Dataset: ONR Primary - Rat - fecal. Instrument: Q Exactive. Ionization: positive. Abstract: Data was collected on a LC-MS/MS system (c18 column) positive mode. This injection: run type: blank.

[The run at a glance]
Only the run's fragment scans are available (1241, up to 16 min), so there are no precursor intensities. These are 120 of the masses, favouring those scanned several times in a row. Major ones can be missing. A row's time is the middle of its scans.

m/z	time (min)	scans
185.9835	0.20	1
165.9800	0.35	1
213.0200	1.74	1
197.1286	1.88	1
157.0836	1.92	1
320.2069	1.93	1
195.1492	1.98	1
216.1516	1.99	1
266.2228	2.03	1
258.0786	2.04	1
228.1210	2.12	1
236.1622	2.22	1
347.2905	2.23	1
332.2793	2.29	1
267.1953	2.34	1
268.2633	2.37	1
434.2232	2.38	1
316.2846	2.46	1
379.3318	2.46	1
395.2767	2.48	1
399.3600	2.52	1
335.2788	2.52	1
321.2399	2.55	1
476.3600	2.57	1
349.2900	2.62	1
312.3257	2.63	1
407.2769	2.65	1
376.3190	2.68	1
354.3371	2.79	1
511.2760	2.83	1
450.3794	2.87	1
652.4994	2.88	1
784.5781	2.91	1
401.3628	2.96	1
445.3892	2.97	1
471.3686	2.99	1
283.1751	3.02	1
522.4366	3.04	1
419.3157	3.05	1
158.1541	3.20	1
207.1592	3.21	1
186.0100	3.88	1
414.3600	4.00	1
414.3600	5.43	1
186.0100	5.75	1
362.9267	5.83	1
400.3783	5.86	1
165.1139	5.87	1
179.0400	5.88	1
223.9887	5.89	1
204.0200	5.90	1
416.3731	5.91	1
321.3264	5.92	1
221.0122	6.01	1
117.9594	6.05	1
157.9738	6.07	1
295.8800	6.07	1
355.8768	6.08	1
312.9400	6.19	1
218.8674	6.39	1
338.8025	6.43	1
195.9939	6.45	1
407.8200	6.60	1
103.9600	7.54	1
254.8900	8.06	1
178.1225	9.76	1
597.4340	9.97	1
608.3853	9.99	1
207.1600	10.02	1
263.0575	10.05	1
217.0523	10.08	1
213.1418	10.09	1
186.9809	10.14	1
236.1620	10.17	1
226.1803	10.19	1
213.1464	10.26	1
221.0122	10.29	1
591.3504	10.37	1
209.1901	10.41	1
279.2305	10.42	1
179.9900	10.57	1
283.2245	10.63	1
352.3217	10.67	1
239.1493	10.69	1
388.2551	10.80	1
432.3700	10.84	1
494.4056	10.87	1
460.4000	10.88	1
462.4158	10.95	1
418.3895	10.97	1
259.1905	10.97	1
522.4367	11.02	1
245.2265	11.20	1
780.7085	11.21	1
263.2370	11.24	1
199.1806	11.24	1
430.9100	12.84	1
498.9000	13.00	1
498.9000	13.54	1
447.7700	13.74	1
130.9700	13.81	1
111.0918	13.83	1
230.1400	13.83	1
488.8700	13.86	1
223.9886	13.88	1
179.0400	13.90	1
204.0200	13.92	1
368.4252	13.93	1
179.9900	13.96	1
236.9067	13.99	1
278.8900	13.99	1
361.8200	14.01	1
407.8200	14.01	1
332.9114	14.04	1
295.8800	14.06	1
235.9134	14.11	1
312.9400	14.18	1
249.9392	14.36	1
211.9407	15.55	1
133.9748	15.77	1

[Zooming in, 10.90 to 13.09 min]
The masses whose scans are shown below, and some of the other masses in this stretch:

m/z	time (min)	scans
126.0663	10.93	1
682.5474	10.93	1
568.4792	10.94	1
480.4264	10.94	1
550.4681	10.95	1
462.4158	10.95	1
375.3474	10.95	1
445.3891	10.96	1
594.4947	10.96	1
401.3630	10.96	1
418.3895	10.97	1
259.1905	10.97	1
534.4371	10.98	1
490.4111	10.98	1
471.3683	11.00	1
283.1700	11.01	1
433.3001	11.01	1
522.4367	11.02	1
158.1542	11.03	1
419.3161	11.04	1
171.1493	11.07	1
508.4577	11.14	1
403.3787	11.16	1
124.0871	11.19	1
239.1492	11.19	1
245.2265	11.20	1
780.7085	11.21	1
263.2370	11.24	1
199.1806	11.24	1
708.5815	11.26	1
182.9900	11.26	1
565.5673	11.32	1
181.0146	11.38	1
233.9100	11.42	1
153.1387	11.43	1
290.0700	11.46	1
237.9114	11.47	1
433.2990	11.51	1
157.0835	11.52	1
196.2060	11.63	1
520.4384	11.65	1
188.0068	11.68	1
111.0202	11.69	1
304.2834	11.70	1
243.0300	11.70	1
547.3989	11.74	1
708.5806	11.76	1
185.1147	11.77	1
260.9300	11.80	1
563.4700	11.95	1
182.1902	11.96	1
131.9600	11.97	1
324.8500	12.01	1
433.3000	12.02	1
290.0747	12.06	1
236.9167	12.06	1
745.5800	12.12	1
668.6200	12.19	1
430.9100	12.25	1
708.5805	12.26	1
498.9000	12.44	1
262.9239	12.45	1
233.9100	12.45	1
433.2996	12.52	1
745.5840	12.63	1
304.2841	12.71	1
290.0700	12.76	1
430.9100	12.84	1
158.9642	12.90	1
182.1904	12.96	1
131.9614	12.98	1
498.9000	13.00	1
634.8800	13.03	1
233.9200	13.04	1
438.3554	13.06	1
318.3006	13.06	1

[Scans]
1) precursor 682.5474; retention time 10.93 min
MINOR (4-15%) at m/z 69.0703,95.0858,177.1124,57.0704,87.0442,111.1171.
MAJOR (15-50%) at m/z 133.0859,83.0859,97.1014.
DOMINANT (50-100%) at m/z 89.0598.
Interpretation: [M+NH4]+ of C36H72O10; a weak lead is CCCCCCCCC=CCCCCCCCCOCCOCCOCCOCCOCCOCCOCCOCCOCCO or something close to it. Estimated probability 0.58. Class: Organooxygen compounds.
Assigned peaks: 57.0704 = C4H9+; 69.0703 = C5H9+; 83.0859 = C6H11+; 87.0442 = C4H7O2+; 95.0858 = C7H11+; 97.1014 = C7H13+; 111.1171 = C8H15+

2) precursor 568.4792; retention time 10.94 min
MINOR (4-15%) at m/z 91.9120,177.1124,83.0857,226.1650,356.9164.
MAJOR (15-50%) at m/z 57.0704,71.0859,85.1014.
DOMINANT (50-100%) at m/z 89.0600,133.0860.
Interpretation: [M+NH4]+ of C30H62O8; a weak lead is CCCCCCCCCCCCCCCCOCCOCCOCCOCCOCCOCCOCCO or something close to it. Estimated probability 0.64. Class: Organooxygen compounds.
Assigned peaks: 57.0704 = C4H9+; 71.0859 = C5H11+; 83.0857 = C6H11+; 85.1014 = C6H13+

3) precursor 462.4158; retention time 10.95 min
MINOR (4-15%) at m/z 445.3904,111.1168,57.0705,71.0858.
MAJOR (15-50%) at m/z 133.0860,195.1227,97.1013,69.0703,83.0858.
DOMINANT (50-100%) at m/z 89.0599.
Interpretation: [M+NH4]+ of C26H52O5; a weak lead is 2-[2-[2-(2-octadec-9-enoxyethoxy)ethoxy]ethoxy]ethanol, CCCCCCCCC=CCCCCCCCCOCCOCCOCCOCCO or something close to it. Estimated probability 0.62. Class: Organooxygen compounds.
Assigned peaks: 57.0705 = C4H9+; 69.0703 = C5H9+; 71.0858 = C5H11+; 83.0858 = C6H11+; 97.1013 = C7H13+; 111.1168 = C8H15+; 195.1227 = C8H19O5+; 445.3904 = C26H53O5+ (loss of NH3)

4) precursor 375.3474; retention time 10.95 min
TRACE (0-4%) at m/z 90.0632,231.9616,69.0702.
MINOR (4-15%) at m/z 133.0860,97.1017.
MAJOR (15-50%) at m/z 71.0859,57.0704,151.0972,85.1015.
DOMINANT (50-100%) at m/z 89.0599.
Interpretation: [M+H]+ of C22H46O4; a weak lead is 1-[2-[2-(2-butoxyethoxy)ethoxy]ethoxy]dodecane, CCCCCCCCCCCCOCCOCCOCCOCCCC or something close to it. Estimated probability 0.61. Class: Organooxygen compounds.
Assigned peaks: 57.0704 = C4H9+; 71.0859 = C5H11+; 85.1015 = C6H13+; 97.1017 = C7H13+; 151.0972 = C6H15O4+

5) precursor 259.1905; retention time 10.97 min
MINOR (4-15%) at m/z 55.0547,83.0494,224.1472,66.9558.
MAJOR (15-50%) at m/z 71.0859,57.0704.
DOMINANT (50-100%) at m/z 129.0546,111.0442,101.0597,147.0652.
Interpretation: [M+H]+ of C14H26O4; probably Mono(2-ethylhexyl) adipate, CCCCC(CC)COC(=O)CCCCC(=O)O or a near isomer. Estimated probability 0.83. Class: Fatty Acyls.
Chance of each structure for C14H26O4 [M+H]+: Mono(2-ethylhexyl) adipate, CCCCC(CC)COC(=O)CCCCC(=O)O (20%); Diisobutyl adipate, CC(C)COC(=O)CCCCC(=O)OCC(C)C (4%); none of these (76%)
Assigned peaks: 55.0547 = C4H7+; 57.0704 = C4H9+; 71.0859 = C5H11+; 83.0494 = C5H7O+; 101.0597 = C5H9O2+; 111.0442 = C6H7O2+; 129.0546 = C6H9O3+; 147.0652 = C6H11O4+

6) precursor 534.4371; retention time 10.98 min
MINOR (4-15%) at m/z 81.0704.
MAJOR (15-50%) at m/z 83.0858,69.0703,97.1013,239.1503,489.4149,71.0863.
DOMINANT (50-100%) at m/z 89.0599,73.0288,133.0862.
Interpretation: Ion formula probably C29H60NO7+. Estimated probability 0.71.
Assigned peaks: 69.0703 = C5H9+; 71.0863 = C5H11+; 73.0288 = C3H5O2+; 81.0704 = C6H9+; 83.0858 = C6H11+; 97.1013 = C7H13+; 239.1503 = C10H23O6+; 489.4149 = C28H57O6+ (loss of CH3NO)

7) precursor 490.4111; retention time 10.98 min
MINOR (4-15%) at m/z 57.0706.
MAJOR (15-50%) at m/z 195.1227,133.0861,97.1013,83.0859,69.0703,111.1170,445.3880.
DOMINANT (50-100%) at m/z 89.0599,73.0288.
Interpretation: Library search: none. Tentative formulas, best first: C27H56NO6+ 0.83. Top candidate: [M+NH4]+ of C27H52O6. Under C27H56NO6+: fragment formulas: 445.3880 C26H53O5+, 195.1227 C8H19O5+, 111.1170 C8H15+, 97.1013 C7H13+, 83.0859 C6H11+, 73.0288 C3H5O2+, 69.0703 C5H9+, 57.0706 C4H9+.

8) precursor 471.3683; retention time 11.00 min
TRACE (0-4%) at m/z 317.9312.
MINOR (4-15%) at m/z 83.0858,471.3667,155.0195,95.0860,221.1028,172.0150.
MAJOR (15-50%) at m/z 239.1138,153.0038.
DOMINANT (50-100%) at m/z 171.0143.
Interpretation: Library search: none. No formula scored well. Fragments with one fitting formula: 95.0860 C7H11+, 83.0858 C6H11+.

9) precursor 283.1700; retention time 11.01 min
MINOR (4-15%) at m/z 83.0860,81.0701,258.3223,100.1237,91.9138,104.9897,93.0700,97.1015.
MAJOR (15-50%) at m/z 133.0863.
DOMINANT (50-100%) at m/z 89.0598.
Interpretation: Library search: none. No formula scored well. Fragments with one fitting formula: 133.0863 C6H13O3+, 97.1015 C7H13+, 93.0700 C7H9+, 89.0598 C4H9O2+, 83.0860 C6H11+, 81.0701 C6H9+. Possible markers: 133.0863 (polyethylene glycol unit), 89.0598 (polyethylene glycol unit).

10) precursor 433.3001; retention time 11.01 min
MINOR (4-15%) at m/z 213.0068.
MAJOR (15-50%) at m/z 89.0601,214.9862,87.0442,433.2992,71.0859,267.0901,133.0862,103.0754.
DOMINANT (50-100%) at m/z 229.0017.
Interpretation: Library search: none. No formula scored well. Fragments with one fitting formula: 133.0862 C6H13O3+, 103.0754 C5H11O2+, 89.0601 C4H9O2+, 87.0442 C4H7O2+, 71.0859 C5H11+. Possible markers: 133.0862 (polyethylene glycol unit), 89.0601 (polyethylene glycol unit).

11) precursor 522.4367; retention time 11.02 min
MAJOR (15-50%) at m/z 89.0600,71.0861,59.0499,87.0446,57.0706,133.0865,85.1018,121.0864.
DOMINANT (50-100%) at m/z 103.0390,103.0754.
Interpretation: [M+NH4]+ of C28H56O7; a weak lead is CCCCCCCCCCCCCCCCCCOCCOCCOCCOCCOCC(=O)O or something close to it. Estimated probability 0.50.
Chance of each structure for C28H56O7 [M+NH4]+: CCCCCCCCCCCCCCCCCCOCCOCCOCCOCCOCC(=O)O (39%); none of these (61%)
Assigned peaks: 57.0706 = C4H9+; 59.0499 = C3H7O+; 71.0861 = C5H11+; 85.1018 = C6H13+; 87.0446 = C4H7O2+; 103.0390 = C4H7O3+; 103.0754 = C5H11O2+; 121.0864 = C5H13O3+

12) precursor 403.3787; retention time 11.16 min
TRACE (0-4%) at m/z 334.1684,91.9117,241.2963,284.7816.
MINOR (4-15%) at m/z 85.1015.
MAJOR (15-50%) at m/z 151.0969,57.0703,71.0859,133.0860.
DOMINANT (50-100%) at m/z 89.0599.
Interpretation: [M+H]+ of C24H50O4; a weak lead is 2-[2-(2-octadecoxyethoxy)ethoxy]ethanol, CCCCCCCCCCCCCCCCCCOCCOCCOCCO or something close to it. Estimated probability 0.53. Class: Organooxygen compounds.
Chance of each structure for C24H50O4 [M+H]+: 2-[2-(2-octadecoxyethoxy)ethoxy]ethanol, CCCCCCCCCCCCCCCCCCOCCOCCOCCO (42%); none of these (58%)
Assigned peaks: 57.0703 = C4H9+; 71.0859 = C5H11+; 85.1015 = C6H13+; 151.0969 = C6H15O4+

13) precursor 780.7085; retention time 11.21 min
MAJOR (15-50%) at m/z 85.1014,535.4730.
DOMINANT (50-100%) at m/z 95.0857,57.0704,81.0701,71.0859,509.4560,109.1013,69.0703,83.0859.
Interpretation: Level 3: TG 45:1 | C48H90O6 | [M+NH4]+. Sum composition; the individual chains are not resolved.
Assigned peaks: 57.0704 = C4H9+; 69.0703 = C5H9+; 71.0859 = C5H11+; 81.0701 = C6H9+; 83.0859 = C6H11+; 85.1014 = C6H13+; 95.0857 = C7H11+; 109.1013 = C8H13+; 509.4560 = C32H61O4+; 535.4730 = C34H63O4+

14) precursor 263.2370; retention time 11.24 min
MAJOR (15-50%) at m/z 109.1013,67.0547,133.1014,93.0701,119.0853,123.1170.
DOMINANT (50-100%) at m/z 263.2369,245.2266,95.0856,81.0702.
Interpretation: The ion is C18H31O+. Estimated probability 1.00. Class: Fatty Acyls.
Assigned peaks: 67.0547 = C5H7+; 81.0702 = C6H9+; 93.0701 = C7H9+; 95.0856 = C7H11+; 109.1013 = C8H13+; 119.0853 = C9H11+; 123.1170 = C9H15+; 133.1014 = C10H13+; 245.2266 = C18H29+ (loss of H2O); 263.2369 = C18H31O+ precursor

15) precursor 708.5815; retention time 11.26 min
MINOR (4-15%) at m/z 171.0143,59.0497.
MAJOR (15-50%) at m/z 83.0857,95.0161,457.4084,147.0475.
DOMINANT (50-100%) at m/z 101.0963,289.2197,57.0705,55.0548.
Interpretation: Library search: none. No formula scored well. Fragments with one fitting formula: 101.0963 C6H13O+, 83.0857 C6H11+, 59.0497 C3H7O+, 57.0705 C4H9+, 55.0548 C4H7+.

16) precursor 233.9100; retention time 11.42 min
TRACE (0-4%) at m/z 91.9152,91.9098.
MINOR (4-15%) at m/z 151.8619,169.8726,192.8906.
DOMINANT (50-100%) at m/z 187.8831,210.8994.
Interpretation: Reads as inorganic or metal-containing ion. Estimated probability 0.80.

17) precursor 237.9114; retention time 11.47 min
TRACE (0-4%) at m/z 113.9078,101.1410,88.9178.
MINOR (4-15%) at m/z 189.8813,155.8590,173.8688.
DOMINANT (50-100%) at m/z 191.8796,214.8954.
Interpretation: Reads as inorganic or metal-containing ion. Estimated probability 0.80.

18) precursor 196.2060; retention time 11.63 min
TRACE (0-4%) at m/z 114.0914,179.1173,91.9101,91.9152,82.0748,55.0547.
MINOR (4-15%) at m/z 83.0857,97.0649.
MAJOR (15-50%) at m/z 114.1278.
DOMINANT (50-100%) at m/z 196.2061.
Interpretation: [M+H]+ of C13H25N; a weak lead is N,N-Dicyclohexylmethylamine, CN(C1CCCCC1)C1CCCCC1 or something close to it. This spectrum alone may not be enough to confirm it. Estimated probability 0.54.
Chance of each structure for C13H25N [M+H]+: N,N-Dicyclohexylmethylamine, CN(C1CCCCC1)C1CCCCC1 (43%); N-hept-6-enylcyclohexanamine, C=CCCCCCNC1CCCCC1 (5%); none of these (52%)
Assigned peaks: 55.0547 = C4H7+; 83.0857 = C6H11+; 114.1278 = C7H16N+ (loss of C6H10); 196.2061 = C13H26N+ precursor

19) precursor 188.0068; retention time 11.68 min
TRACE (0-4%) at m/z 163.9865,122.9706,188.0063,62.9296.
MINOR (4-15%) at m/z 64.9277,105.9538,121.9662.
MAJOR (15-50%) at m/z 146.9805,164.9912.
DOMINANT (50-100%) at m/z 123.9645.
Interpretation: Reads as inorganic or metal-containing ion. Estimated probability 0.80.

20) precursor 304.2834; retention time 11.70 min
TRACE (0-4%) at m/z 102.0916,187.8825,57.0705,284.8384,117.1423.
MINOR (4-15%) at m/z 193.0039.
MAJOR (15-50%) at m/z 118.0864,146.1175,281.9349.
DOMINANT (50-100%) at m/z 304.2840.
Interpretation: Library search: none. No formula scored well. Fragments with one fitting formula: 146.1175 C7H16NO2+, 118.0864 C5H12NO2+, 102.0916 C5H12NO+, 57.0705 C4H9+.

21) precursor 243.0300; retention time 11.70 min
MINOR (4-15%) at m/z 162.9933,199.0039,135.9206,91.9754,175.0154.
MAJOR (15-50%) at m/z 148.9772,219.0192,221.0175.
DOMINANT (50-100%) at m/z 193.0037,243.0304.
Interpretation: Reads as metal adduct ion. Estimated probability 0.58.

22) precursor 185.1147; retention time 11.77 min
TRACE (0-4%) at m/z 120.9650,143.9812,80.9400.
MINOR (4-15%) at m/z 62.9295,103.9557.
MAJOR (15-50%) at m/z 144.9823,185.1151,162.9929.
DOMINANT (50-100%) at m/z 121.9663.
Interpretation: Reads as inorganic or metal-containing ion. Estimated probability 0.80.

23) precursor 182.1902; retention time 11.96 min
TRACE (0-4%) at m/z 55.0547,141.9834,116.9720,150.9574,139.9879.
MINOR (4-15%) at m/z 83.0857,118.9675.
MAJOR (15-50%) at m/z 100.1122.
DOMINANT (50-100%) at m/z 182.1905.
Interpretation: The ion is C12H24N+. Estimated probability 1.00. Class: Organonitrogen compounds.
Assigned peaks: 55.0547 = C4H7+; 83.0857 = C6H11+ (loss of C6H13N); 100.1122 = C6H14N+ (loss of C6H10); 182.1905 = C12H24N+ precursor

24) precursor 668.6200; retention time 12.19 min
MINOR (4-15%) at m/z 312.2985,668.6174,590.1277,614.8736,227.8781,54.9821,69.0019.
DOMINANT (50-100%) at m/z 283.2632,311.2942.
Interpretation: Ion formula probably C41H82NO5+.
Assigned peaks: 283.2632 = C18H35O2+; 311.2942 = C20H39O2+; 668.6174 = C41H82NO5+ precursor

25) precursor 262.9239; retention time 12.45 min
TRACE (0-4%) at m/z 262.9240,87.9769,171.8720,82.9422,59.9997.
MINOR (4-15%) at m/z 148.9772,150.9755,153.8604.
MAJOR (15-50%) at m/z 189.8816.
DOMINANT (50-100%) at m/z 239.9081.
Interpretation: Reads as inorganic or metal-containing ion. Estimated probability 0.80.

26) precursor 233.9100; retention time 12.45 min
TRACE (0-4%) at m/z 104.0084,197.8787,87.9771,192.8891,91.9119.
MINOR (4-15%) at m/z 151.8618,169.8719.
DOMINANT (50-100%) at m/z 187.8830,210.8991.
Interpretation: Reads as inorganic or metal-containing ion. Estimated probability 0.80.

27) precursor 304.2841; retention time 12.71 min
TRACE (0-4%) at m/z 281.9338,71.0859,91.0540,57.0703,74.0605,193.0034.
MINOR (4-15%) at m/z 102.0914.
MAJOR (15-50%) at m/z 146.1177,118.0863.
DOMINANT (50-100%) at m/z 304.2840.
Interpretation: The ion is C17H38NO3+. Estimated probability 0.97.
Assigned peaks: 57.0703 = C4H9+; 71.0859 = C5H11+; 91.0540 = C7H7+; 102.0914 = C5H12NO+; 118.0863 = C5H12NO2+; 146.1177 = C7H16NO2+; 304.2840 = C17H38NO3+ precursor

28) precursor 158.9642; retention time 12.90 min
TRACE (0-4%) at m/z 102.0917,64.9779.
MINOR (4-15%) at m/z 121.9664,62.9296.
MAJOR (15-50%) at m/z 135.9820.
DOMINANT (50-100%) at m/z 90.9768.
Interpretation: Reads as salt cluster ion. Estimated probability 0.80.

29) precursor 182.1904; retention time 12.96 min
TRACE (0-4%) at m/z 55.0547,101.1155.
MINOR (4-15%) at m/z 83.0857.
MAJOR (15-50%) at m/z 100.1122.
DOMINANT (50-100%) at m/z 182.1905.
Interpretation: The ion is C12H24N+. Estimated probability 1.00. Class: Organonitrogen compounds.
Assigned peaks: 55.0547 = C4H7+; 83.0857 = C6H11+ (loss of C6H13N); 100.1122 = C6H14N+ (loss of C6H10); 182.1905 = C12H24N+ precursor

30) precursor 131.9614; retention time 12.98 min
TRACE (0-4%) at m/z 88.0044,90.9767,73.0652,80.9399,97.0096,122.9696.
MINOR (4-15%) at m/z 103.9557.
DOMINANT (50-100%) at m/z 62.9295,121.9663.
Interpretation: Reads as inorganic or metal-containing ion. Estimated probability 0.80.

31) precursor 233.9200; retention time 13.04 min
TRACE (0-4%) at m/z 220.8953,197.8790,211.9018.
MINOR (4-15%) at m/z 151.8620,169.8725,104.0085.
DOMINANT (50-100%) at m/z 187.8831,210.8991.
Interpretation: Reads as inorganic or metal-containing ion. Estimated probability 0.80.

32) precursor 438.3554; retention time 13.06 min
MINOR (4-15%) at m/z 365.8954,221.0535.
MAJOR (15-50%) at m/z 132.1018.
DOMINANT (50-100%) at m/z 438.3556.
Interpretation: [M+Na]+ of C24H49NO4; a weak lead is CCCCCCCCCCCCCCCCCC(=O)OCCN(CCO)CCO or something close to it. Estimated probability 0.56.
Assigned peaks: 132.1018 = C6H14NO2+; 438.3556 = C24H49NNaO4+ precursor

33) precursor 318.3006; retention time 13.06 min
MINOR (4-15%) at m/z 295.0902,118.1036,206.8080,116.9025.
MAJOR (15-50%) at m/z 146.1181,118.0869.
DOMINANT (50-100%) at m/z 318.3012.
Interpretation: Likely formula C18H39NO3 ([M+H]+, ion C18H40NO3+). Estimated probability 0.74.
Assigned peaks: 118.0869 = C5H12NO2+; 146.1181 = C7H16NO2+; 318.3012 = C18H40NO3+ precursor

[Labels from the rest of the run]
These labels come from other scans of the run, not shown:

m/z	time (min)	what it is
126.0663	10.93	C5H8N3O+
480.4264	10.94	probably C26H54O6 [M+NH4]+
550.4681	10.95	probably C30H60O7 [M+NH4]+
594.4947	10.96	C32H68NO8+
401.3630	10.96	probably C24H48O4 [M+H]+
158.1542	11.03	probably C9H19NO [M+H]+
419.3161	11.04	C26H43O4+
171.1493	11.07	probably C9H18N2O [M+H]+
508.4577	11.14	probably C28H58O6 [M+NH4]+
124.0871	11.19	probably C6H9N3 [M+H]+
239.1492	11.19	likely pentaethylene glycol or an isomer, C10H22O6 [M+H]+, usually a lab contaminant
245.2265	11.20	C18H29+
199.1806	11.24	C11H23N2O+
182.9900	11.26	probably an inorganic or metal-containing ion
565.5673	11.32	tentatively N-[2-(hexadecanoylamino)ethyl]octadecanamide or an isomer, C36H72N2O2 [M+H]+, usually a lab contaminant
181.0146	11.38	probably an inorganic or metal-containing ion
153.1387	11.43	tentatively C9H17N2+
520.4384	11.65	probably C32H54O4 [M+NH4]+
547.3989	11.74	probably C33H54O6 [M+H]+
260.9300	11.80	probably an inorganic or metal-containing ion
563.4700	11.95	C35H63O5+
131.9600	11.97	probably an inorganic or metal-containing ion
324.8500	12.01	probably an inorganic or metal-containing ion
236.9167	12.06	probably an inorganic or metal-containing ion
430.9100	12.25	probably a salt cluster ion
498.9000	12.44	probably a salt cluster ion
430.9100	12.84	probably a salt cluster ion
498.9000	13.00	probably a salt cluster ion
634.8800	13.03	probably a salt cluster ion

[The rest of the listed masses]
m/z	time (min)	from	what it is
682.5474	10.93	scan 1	tentatively CCCCCCCCC=CCCCCCCCCOCCOCCOCCOCCOCCOCCOCCOCCOCCO or an isomer, C36H72O10 [M+NH4]+, usually a lab contaminant
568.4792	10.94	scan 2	tentatively CCCCCCCCCCCCCCCCOCCOCCOCCOCCOCCOCCOCCO or an isomer, C30H62O8 [M+NH4]+, usually a lab contaminant
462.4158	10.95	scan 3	tentatively 2-[2-[2-(2-octadec-9-enoxyethoxy)ethoxy]ethoxy]ethanol or an isomer, C26H52O5 [M+NH4]+, usually a lab contaminant
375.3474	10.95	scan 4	tentatively 1-[2-[2-(2-butoxyethoxy)ethoxy]ethoxy]dodecane or an isomer, C22H46O4 [M+H]+, usually a lab contaminant
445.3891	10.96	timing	probably [M+H]+ of the molecule that gives 462.4158 (C26H52O5), usually a lab contaminant
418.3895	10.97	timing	probably [M+NH4]+ of the molecule that gives 401.3630 (C24H48O4)
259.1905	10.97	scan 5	likely Mono(2-ethylhexyl) adipate or an isomer, C14H26O4 [M+H]+, usually a lab contaminant
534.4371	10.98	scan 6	tentatively C29H60NO7+
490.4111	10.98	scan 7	unknown
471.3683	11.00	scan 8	unknown
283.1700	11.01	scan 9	unknown
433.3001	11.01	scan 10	unknown
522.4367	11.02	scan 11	tentatively CCCCCCCCCCCCCCCCCCOCCOCCOCCOCCOCC(=O)O or an isomer, C28H56O7 [M+NH4]+, usually a lab contaminant
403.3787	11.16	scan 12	tentatively 2-[2-(2-octadecoxyethoxy)ethoxy]ethanol or an isomer, C24H50O4 [M+H]+, usually a lab contaminant
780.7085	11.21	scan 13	TG 45:1, C48H90O6 [M+NH4]+
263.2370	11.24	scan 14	C18H31O+
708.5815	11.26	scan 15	unknown
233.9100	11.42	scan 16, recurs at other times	probably an inorganic or metal-containing ion (perhaps background, or a peak's tail)
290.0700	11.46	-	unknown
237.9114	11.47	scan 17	probably an inorganic or metal-containing ion
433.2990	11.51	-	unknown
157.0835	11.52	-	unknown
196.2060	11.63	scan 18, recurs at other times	tentatively N,N-Dicyclohexylmethylamine or an isomer, C13H25N [M+H]+, usually a lab contaminant (perhaps background, or a peak's tail)
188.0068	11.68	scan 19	probably an inorganic or metal-containing ion
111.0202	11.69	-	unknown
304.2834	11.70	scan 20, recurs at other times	unknown (perhaps background, or a peak's tail)
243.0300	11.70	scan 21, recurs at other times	probably a metal adduct ion (perhaps background, or a peak's tail)
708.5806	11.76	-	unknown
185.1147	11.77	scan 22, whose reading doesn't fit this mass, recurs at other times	unknown (perhaps background, or a peak's tail)
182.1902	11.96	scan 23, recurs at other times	C12H24N+ (perhaps background, or a peak's tail)
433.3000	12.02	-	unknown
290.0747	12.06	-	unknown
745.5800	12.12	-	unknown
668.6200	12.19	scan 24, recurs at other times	tentatively C41H82NO5+ (perhaps background, or a peak's tail)
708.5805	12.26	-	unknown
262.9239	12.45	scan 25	probably an inorganic or metal-containing ion
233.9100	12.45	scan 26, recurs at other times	probably an inorganic or metal-containing ion (perhaps background, or a peak's tail)
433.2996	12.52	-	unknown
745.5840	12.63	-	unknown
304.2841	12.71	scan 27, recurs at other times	C17H38NO3+ (perhaps background, or a peak's tail)
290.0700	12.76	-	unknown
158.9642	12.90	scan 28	probably a salt cluster ion
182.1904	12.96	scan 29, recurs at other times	C12H24N+ (perhaps background, or a peak's tail)
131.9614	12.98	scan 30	probably an inorganic or metal-containing ion
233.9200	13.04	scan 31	probably an inorganic or metal-containing ion
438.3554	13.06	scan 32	tentatively CCCCCCCCCCCCCCCCCC(=O)OCCN(CCO)CCO or an isomer, C24H49NO4 [M+Na]+, usually a lab contaminant
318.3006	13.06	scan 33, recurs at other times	probably C18H39NO3 [M+H]+ (perhaps background, or a peak's tail)

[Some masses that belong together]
- At 10.95 min, 2 masses probably come from one molecule, tentatively 2-[2-[2-(2-octadec-9-enoxyethoxy)ethoxy]ethoxy]ethanol or an isomer (C26H52O5), usually a lab contaminant: 462.4158 [M+NH4]+ and 445.3891 [M+H]+.
- At 10.96 min, 2 masses probably come from one molecule, C24H48O4: 401.3630 [M+H]+ and 418.3895 [M+NH4]+.